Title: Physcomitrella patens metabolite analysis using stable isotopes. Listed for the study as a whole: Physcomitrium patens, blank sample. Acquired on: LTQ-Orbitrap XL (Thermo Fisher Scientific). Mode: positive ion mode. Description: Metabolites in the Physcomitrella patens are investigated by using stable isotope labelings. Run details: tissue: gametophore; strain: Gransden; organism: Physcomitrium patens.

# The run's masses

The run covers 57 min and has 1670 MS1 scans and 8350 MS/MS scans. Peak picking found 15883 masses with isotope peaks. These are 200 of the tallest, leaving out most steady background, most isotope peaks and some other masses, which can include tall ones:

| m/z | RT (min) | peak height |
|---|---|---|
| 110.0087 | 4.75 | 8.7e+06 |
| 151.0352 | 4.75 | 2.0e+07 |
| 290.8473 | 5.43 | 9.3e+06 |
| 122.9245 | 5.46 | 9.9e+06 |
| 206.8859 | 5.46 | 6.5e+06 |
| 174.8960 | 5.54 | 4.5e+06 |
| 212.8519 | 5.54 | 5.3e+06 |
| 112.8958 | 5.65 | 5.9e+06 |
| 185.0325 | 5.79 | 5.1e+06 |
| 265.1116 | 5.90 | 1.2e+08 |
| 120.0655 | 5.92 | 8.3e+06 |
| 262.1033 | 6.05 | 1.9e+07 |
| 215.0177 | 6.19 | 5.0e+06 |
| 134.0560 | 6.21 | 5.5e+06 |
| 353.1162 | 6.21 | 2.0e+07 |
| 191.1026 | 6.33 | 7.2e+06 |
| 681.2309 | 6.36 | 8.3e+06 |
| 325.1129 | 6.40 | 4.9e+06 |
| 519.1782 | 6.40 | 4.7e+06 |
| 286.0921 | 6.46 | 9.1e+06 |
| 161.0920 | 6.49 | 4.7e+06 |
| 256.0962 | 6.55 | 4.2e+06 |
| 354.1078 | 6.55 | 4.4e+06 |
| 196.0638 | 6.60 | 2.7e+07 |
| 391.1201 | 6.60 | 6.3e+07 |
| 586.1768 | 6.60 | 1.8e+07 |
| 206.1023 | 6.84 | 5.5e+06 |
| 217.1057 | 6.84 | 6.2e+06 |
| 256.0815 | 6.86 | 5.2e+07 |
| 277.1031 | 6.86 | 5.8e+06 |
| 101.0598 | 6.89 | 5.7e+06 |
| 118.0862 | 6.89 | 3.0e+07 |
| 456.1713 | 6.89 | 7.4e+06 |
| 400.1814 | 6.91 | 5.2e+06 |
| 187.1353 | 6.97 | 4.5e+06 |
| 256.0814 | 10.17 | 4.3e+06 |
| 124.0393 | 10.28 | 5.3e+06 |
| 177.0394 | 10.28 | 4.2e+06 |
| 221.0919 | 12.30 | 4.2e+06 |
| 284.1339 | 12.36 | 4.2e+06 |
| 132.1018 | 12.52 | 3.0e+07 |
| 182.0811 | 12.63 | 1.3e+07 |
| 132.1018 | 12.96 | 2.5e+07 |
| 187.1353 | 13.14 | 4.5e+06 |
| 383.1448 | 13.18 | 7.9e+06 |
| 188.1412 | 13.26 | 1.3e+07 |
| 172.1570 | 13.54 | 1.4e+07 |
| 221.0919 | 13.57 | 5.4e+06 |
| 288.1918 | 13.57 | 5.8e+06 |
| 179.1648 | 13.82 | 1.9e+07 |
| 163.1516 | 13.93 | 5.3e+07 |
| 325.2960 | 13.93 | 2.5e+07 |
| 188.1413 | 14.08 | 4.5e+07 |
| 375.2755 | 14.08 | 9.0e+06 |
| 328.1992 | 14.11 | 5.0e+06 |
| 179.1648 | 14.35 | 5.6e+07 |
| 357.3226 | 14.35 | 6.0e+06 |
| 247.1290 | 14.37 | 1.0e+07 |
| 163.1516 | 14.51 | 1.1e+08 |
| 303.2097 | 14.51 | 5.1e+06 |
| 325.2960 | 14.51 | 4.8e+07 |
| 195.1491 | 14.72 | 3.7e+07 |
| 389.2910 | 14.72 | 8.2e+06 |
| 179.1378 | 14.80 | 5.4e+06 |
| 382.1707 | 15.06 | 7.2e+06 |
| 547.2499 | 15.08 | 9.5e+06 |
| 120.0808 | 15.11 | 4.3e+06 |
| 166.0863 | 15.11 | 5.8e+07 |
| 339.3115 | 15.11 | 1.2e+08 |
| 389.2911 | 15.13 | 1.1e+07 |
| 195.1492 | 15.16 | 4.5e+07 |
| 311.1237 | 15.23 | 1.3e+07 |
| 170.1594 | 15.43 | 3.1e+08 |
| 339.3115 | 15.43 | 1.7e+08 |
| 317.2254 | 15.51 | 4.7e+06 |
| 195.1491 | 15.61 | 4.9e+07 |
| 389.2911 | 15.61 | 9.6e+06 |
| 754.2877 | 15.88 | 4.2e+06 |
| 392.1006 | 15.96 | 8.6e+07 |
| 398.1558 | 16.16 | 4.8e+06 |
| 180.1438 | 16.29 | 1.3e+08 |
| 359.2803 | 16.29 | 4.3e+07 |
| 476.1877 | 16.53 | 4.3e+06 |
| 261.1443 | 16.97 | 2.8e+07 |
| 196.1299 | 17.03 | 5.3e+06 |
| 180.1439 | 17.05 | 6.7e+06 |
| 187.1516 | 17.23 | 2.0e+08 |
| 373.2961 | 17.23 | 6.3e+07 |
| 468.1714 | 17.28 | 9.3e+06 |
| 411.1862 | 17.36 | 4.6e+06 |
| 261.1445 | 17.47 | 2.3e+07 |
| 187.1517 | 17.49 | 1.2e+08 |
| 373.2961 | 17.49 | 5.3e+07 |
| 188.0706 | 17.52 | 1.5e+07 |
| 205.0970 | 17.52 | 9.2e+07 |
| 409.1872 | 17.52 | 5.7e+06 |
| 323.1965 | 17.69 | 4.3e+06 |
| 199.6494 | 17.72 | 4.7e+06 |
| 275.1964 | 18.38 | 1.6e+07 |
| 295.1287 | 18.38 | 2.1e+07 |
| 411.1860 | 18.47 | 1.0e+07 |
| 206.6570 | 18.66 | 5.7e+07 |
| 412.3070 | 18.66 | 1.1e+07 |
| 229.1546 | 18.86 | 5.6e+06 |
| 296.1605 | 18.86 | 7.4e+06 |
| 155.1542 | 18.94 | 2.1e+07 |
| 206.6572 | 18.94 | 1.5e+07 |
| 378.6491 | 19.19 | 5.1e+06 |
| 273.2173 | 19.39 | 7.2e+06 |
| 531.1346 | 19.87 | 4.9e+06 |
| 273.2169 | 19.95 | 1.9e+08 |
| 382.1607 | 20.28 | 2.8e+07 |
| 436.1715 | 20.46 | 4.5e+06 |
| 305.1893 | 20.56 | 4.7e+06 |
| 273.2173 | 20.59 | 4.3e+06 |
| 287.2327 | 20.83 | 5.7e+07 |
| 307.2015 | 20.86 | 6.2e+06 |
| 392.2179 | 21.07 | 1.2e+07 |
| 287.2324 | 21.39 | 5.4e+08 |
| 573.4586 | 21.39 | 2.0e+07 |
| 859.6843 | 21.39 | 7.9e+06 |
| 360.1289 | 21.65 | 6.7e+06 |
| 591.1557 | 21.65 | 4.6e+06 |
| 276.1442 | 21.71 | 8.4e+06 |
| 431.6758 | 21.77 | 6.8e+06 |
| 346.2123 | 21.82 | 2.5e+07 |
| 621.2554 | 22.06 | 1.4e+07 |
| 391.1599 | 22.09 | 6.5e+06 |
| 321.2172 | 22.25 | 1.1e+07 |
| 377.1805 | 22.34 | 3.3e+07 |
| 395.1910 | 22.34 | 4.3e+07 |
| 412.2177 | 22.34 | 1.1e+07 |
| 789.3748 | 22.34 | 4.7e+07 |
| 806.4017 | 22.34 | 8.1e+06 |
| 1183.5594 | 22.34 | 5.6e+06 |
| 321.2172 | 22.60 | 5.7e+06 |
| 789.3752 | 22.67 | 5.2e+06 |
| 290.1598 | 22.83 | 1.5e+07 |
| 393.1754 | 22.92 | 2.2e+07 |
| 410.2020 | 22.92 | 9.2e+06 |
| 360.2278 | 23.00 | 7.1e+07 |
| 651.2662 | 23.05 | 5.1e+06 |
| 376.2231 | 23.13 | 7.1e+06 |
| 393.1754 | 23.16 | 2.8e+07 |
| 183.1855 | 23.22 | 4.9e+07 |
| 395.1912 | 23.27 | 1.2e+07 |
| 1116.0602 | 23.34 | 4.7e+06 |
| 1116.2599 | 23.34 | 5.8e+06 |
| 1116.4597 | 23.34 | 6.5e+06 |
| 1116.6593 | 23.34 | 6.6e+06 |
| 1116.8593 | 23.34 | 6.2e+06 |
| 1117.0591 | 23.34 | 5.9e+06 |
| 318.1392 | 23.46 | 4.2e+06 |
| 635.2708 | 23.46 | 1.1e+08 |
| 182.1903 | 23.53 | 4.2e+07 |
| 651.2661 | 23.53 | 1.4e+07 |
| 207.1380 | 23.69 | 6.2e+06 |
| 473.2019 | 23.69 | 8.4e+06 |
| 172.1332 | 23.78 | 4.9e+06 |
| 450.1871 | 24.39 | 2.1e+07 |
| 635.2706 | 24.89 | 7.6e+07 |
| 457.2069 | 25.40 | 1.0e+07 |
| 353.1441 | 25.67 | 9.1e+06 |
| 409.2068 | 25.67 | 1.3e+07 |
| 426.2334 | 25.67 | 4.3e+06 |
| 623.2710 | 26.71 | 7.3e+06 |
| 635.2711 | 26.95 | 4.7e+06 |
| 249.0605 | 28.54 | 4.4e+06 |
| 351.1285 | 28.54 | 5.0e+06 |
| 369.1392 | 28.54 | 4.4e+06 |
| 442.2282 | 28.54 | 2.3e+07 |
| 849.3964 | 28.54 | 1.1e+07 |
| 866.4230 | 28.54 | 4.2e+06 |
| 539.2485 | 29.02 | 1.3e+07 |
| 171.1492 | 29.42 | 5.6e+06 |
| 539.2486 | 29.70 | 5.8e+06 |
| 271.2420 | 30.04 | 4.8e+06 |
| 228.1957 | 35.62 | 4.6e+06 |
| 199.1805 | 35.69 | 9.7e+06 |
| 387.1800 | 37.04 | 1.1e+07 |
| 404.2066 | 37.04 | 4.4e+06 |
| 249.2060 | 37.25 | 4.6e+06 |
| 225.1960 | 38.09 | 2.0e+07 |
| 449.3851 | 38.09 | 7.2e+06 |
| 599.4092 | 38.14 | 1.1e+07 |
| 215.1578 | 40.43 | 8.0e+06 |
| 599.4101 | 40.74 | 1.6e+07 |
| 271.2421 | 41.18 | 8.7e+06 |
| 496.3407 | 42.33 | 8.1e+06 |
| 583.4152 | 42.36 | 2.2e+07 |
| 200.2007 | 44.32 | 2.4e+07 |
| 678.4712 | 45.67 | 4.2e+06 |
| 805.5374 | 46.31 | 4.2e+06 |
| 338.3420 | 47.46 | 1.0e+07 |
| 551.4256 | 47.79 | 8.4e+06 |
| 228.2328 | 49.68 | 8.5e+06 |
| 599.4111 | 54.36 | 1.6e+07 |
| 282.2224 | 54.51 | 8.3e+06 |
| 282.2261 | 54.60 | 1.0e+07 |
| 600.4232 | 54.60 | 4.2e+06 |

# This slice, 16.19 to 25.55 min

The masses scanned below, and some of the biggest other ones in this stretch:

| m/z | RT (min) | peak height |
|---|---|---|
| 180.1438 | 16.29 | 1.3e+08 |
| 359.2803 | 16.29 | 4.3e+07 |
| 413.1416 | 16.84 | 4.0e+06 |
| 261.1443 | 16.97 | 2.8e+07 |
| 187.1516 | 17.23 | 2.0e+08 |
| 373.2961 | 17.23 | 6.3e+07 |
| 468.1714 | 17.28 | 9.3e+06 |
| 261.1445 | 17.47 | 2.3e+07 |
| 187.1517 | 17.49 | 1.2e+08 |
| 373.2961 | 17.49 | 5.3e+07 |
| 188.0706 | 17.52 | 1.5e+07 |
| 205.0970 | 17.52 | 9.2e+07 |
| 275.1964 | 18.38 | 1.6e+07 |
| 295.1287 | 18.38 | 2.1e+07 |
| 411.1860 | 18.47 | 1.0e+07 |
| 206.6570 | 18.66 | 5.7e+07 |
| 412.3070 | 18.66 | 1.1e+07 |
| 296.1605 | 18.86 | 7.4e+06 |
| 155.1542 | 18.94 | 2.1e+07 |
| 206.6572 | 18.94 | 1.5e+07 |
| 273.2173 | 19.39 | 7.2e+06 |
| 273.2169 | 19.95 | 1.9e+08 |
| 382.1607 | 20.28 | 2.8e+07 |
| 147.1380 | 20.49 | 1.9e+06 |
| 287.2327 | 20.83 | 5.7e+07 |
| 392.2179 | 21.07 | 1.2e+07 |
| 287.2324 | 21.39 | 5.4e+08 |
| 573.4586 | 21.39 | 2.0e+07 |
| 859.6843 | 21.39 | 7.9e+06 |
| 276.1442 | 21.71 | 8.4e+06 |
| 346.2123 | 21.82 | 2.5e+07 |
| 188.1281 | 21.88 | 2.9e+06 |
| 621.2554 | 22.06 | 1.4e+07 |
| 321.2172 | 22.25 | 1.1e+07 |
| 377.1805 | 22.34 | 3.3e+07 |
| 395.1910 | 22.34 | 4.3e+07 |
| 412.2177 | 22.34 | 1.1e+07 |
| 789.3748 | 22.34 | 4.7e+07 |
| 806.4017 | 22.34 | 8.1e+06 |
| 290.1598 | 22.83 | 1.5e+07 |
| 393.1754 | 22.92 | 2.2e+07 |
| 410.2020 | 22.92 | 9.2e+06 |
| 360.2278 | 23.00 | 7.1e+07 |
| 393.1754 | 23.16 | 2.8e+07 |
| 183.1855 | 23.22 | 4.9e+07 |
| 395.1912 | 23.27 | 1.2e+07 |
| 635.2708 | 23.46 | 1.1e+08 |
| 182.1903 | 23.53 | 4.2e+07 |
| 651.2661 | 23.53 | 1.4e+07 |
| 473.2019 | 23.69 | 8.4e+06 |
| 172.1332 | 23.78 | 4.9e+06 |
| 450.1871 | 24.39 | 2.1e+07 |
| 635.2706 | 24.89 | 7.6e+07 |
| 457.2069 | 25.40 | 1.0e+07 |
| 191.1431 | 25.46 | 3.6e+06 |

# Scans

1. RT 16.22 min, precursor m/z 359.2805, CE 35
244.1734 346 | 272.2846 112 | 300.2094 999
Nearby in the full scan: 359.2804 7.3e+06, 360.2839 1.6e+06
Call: Best ion formula, uncertain: C21H35N4O+. A better scan would help confirm this.
Fragment ions: m/z 300.2094 C18H26N3O+
Ranked candidates for C21H34N4O [M+H]+: CC(=NN)C1(O)CCC2C3CCC4=CC(=NN)CCC4(C)C3CCC21C: 0.30 | other: 0.70

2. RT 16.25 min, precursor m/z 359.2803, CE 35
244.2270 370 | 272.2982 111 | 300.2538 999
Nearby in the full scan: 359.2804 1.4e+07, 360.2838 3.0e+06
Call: Best ion formula, uncertain: C21H35N4O+. A better scan would help confirm this.
Ranked candidates for C21H34N4O [M+H]+: CC(=NN)C1(O)CCC2C3CCC4=CC(=NN)CCC4(C)C3CCC21C: 0.30 | other: 0.70

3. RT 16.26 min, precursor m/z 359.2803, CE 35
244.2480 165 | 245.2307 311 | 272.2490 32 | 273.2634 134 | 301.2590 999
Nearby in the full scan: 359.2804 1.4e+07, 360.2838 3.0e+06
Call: Best ion formula, uncertain: C21H35N4O+. A better scan would help confirm this. Much of the strong signal is not assigned to this ion.

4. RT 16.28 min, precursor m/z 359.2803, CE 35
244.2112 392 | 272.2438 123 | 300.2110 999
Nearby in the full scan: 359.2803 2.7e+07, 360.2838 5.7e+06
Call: Best ion formula, uncertain: C21H35N4O+. A better scan would help confirm this. Much of the strong signal is not assigned to this ion.

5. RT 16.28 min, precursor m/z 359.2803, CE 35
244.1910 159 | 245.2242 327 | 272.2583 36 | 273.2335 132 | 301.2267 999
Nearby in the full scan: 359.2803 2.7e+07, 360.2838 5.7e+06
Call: Best ion formula, uncertain: C21H35N4O+. A better scan would help confirm this.
Fragment ions: m/z 245.2242 C18H29+ | m/z 273.2335 C18H29N2+ | m/z 301.2267 C19H29N2O+
Ranked candidates for C21H34N4O [M+H]+: CC(=NN)C1(O)CCC2C3CCC4=CC(=NN)CCC4(C)C3CCC21C: 0.30 | other: 0.70

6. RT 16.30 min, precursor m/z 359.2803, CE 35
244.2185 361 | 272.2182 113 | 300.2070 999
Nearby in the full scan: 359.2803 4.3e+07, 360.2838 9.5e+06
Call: Best ion formula, uncertain: C21H35N4O+. A better scan would help confirm this.
Fragment ions: m/z 300.2070 C18H26N3O+
Ranked candidates for C21H34N4O [M+H]+: CC(=NN)C1(O)CCC2C3CCC4=CC(=NN)CCC4(C)C3CCC21C: 0.30 | other: 0.70

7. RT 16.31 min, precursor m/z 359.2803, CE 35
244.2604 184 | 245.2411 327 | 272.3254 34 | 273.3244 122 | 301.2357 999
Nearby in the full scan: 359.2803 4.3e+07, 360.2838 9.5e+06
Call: Best ion formula, uncertain: C21H35N4O+. A better scan would help confirm this.
Fragment ions: m/z 301.2357 C18H29N4+
Ranked candidates for C21H34N4O [M+H]+: CC(=NN)C1(O)CCC2C3CCC4=CC(=NN)CCC4(C)C3CCC21C: 0.30 | other: 0.70

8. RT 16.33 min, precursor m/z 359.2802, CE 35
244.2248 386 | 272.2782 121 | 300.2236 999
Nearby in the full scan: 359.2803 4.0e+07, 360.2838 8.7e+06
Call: Best ion formula, uncertain: C21H35N4O+. A better scan would help confirm this. Much of the strong signal is not assigned to this ion.

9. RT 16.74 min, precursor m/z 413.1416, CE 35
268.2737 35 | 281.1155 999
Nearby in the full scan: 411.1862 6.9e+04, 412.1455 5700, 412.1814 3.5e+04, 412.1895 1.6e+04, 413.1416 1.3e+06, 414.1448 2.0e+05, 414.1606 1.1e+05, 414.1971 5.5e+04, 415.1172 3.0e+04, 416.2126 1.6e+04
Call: Likely siloxane background ion. A better scan would help confirm this.

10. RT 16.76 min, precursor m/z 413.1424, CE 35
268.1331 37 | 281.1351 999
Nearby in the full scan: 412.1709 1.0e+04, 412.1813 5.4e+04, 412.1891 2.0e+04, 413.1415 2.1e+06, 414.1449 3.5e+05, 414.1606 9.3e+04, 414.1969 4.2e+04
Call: Likely siloxane background ion. A better scan would help confirm this.

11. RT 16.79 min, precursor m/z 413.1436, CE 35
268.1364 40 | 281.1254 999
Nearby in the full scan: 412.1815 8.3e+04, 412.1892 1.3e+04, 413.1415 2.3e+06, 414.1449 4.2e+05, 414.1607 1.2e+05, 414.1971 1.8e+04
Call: Likely siloxane background ion. A better scan would help confirm this.

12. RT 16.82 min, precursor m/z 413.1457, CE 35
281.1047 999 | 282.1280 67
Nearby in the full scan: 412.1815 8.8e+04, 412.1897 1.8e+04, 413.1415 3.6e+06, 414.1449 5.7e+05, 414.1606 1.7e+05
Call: Likely siloxane background ion. A better scan would help confirm this.

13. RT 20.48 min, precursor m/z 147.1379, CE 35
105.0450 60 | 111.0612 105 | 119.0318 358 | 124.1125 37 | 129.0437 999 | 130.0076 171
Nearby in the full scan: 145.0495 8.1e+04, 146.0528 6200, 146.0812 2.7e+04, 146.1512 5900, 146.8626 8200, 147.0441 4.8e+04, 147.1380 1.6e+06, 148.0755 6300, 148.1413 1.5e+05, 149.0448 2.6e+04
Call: Best ion formula, uncertain: C8H19O2+. Much of the strong signal is not assigned to this ion.

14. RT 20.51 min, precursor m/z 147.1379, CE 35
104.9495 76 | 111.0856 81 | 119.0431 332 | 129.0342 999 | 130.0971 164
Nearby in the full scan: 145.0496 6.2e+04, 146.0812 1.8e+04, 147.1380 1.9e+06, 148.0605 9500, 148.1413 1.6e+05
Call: Best ion formula, uncertain: C8H19O2+. Much of the strong signal is not assigned to this ion.

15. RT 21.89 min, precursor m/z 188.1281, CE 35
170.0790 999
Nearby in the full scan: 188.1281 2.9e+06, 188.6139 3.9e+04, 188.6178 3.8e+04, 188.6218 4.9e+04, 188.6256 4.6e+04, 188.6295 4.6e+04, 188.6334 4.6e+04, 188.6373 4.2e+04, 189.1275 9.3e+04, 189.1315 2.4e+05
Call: Best ion formula, uncertain: C9H18NO3+. A better scan would help confirm this. Much of the strong signal is not assigned to this ion.

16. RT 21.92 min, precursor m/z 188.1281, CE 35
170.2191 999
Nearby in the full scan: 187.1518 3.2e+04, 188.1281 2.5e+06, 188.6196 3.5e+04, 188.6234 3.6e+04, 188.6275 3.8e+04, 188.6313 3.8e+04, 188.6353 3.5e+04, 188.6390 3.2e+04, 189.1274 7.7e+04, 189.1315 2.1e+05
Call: Best ion formula, uncertain: C9H18NO3+. A better scan would help confirm this. Much of the strong signal is not assigned to this ion.

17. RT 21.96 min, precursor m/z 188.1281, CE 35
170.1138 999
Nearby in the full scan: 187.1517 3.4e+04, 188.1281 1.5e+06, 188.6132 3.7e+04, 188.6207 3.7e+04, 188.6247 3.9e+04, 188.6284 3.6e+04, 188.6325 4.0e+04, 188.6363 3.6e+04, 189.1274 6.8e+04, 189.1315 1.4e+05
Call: Best ion formula, uncertain: C9H18NO3+. A better scan would help confirm this.

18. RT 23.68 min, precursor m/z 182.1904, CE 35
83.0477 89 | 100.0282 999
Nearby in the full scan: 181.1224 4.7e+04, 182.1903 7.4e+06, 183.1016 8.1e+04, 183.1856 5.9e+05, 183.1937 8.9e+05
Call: Best ion formula, uncertain: C12H24N+. A better scan would help confirm this. Much of the strong signal is not assigned to this ion.

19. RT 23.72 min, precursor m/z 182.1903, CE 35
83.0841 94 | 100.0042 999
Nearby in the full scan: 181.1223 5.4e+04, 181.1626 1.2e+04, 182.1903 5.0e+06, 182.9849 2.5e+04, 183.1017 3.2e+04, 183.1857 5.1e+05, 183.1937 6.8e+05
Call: Best ion formula, uncertain: C12H24N+. A better scan would help confirm this. Much of the strong signal is not assigned to this ion.

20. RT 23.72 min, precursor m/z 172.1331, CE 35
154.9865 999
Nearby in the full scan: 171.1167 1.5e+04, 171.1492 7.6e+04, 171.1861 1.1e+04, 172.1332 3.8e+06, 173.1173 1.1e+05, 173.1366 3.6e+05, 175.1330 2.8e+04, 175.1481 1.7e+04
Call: Best ion formula, uncertain: C9H18NO2+. A better scan would help confirm this. Much of the strong signal is not assigned to this ion.

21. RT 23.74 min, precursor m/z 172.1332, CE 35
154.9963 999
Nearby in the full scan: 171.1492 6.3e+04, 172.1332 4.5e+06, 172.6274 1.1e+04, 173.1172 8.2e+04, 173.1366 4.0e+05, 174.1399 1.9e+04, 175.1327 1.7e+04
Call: Best ion formula, uncertain: C9H18NO2+. Much of the strong signal is not assigned to this ion.

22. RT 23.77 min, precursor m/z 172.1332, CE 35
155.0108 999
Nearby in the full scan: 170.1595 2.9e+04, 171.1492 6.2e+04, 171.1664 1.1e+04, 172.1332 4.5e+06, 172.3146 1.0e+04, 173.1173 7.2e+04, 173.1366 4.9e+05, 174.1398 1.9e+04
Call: Best ion formula, uncertain: C9H18NO2+. A better scan would help confirm this. Much of the strong signal is not assigned to this ion.

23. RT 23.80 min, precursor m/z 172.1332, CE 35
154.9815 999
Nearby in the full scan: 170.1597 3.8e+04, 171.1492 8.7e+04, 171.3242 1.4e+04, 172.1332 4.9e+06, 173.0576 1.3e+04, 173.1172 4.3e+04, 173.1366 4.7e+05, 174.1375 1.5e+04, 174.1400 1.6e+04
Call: Best ion formula, uncertain: C9H18NO2+. A better scan would help confirm this. Much of the strong signal is not assigned to this ion.

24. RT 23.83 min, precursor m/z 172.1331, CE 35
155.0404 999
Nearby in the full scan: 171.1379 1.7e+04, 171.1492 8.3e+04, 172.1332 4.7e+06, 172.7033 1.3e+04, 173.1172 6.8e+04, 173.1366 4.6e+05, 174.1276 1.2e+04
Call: Best ion formula, uncertain: C9H18NO2+. A better scan would help confirm this. Much of the strong signal is not assigned to this ion.

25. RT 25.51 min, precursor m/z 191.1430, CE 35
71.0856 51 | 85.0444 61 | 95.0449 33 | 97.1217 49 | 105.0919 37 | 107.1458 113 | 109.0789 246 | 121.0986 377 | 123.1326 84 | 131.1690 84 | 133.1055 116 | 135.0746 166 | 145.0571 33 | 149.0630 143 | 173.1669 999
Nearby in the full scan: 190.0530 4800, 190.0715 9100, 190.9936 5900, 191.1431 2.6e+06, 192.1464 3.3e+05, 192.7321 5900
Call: Best ion formula, uncertain: C13H19O+. This spectrum alone may not be enough to confirm it. Much of the strong signal is not assigned to this ion.

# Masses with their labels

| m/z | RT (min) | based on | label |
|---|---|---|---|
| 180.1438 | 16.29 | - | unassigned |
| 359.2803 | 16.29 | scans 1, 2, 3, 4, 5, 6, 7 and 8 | tentatively C21H35N4O+ |
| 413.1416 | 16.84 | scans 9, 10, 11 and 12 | probably a siloxane background ion |
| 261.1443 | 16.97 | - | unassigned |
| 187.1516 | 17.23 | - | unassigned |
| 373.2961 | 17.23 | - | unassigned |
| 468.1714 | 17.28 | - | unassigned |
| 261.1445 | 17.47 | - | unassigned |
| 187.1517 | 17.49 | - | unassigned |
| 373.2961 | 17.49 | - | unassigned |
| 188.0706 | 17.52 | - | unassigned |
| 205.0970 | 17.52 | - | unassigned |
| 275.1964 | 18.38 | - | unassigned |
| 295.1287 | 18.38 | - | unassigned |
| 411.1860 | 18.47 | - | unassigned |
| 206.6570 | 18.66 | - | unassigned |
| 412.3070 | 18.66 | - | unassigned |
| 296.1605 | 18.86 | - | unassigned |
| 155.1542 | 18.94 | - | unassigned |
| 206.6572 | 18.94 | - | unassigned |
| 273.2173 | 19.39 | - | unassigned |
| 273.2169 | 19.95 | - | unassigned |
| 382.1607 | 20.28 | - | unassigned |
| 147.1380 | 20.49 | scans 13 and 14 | tentatively C8H19O2+ (the spectrum may be mixed) |
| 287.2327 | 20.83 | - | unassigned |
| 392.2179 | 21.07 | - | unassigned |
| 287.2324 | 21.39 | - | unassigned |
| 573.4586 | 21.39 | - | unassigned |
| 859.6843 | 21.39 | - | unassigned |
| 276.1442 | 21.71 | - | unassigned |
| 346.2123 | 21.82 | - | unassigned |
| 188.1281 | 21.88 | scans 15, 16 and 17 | tentatively C9H18NO3+ (the spectrum may be mixed) |
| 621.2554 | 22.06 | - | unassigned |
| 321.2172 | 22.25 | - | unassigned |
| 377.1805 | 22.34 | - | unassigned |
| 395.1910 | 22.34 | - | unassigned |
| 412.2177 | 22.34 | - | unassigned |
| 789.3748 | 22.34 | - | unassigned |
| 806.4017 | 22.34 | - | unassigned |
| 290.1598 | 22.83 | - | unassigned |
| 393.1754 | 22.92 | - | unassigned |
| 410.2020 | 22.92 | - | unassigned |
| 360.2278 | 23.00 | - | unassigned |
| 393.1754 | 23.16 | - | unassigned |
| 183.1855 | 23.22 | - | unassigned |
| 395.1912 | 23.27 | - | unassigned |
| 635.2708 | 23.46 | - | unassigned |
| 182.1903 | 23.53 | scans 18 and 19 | tentatively C12H24N+ (the spectrum may be mixed) |
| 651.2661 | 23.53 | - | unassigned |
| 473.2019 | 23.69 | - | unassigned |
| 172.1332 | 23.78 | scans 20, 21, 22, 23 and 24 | tentatively C9H18NO2+ (the spectrum may be mixed) |
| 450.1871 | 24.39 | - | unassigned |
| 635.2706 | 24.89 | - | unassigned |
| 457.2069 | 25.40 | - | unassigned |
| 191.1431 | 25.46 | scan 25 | tentatively C13H19O+ (the spectrum may be mixed) |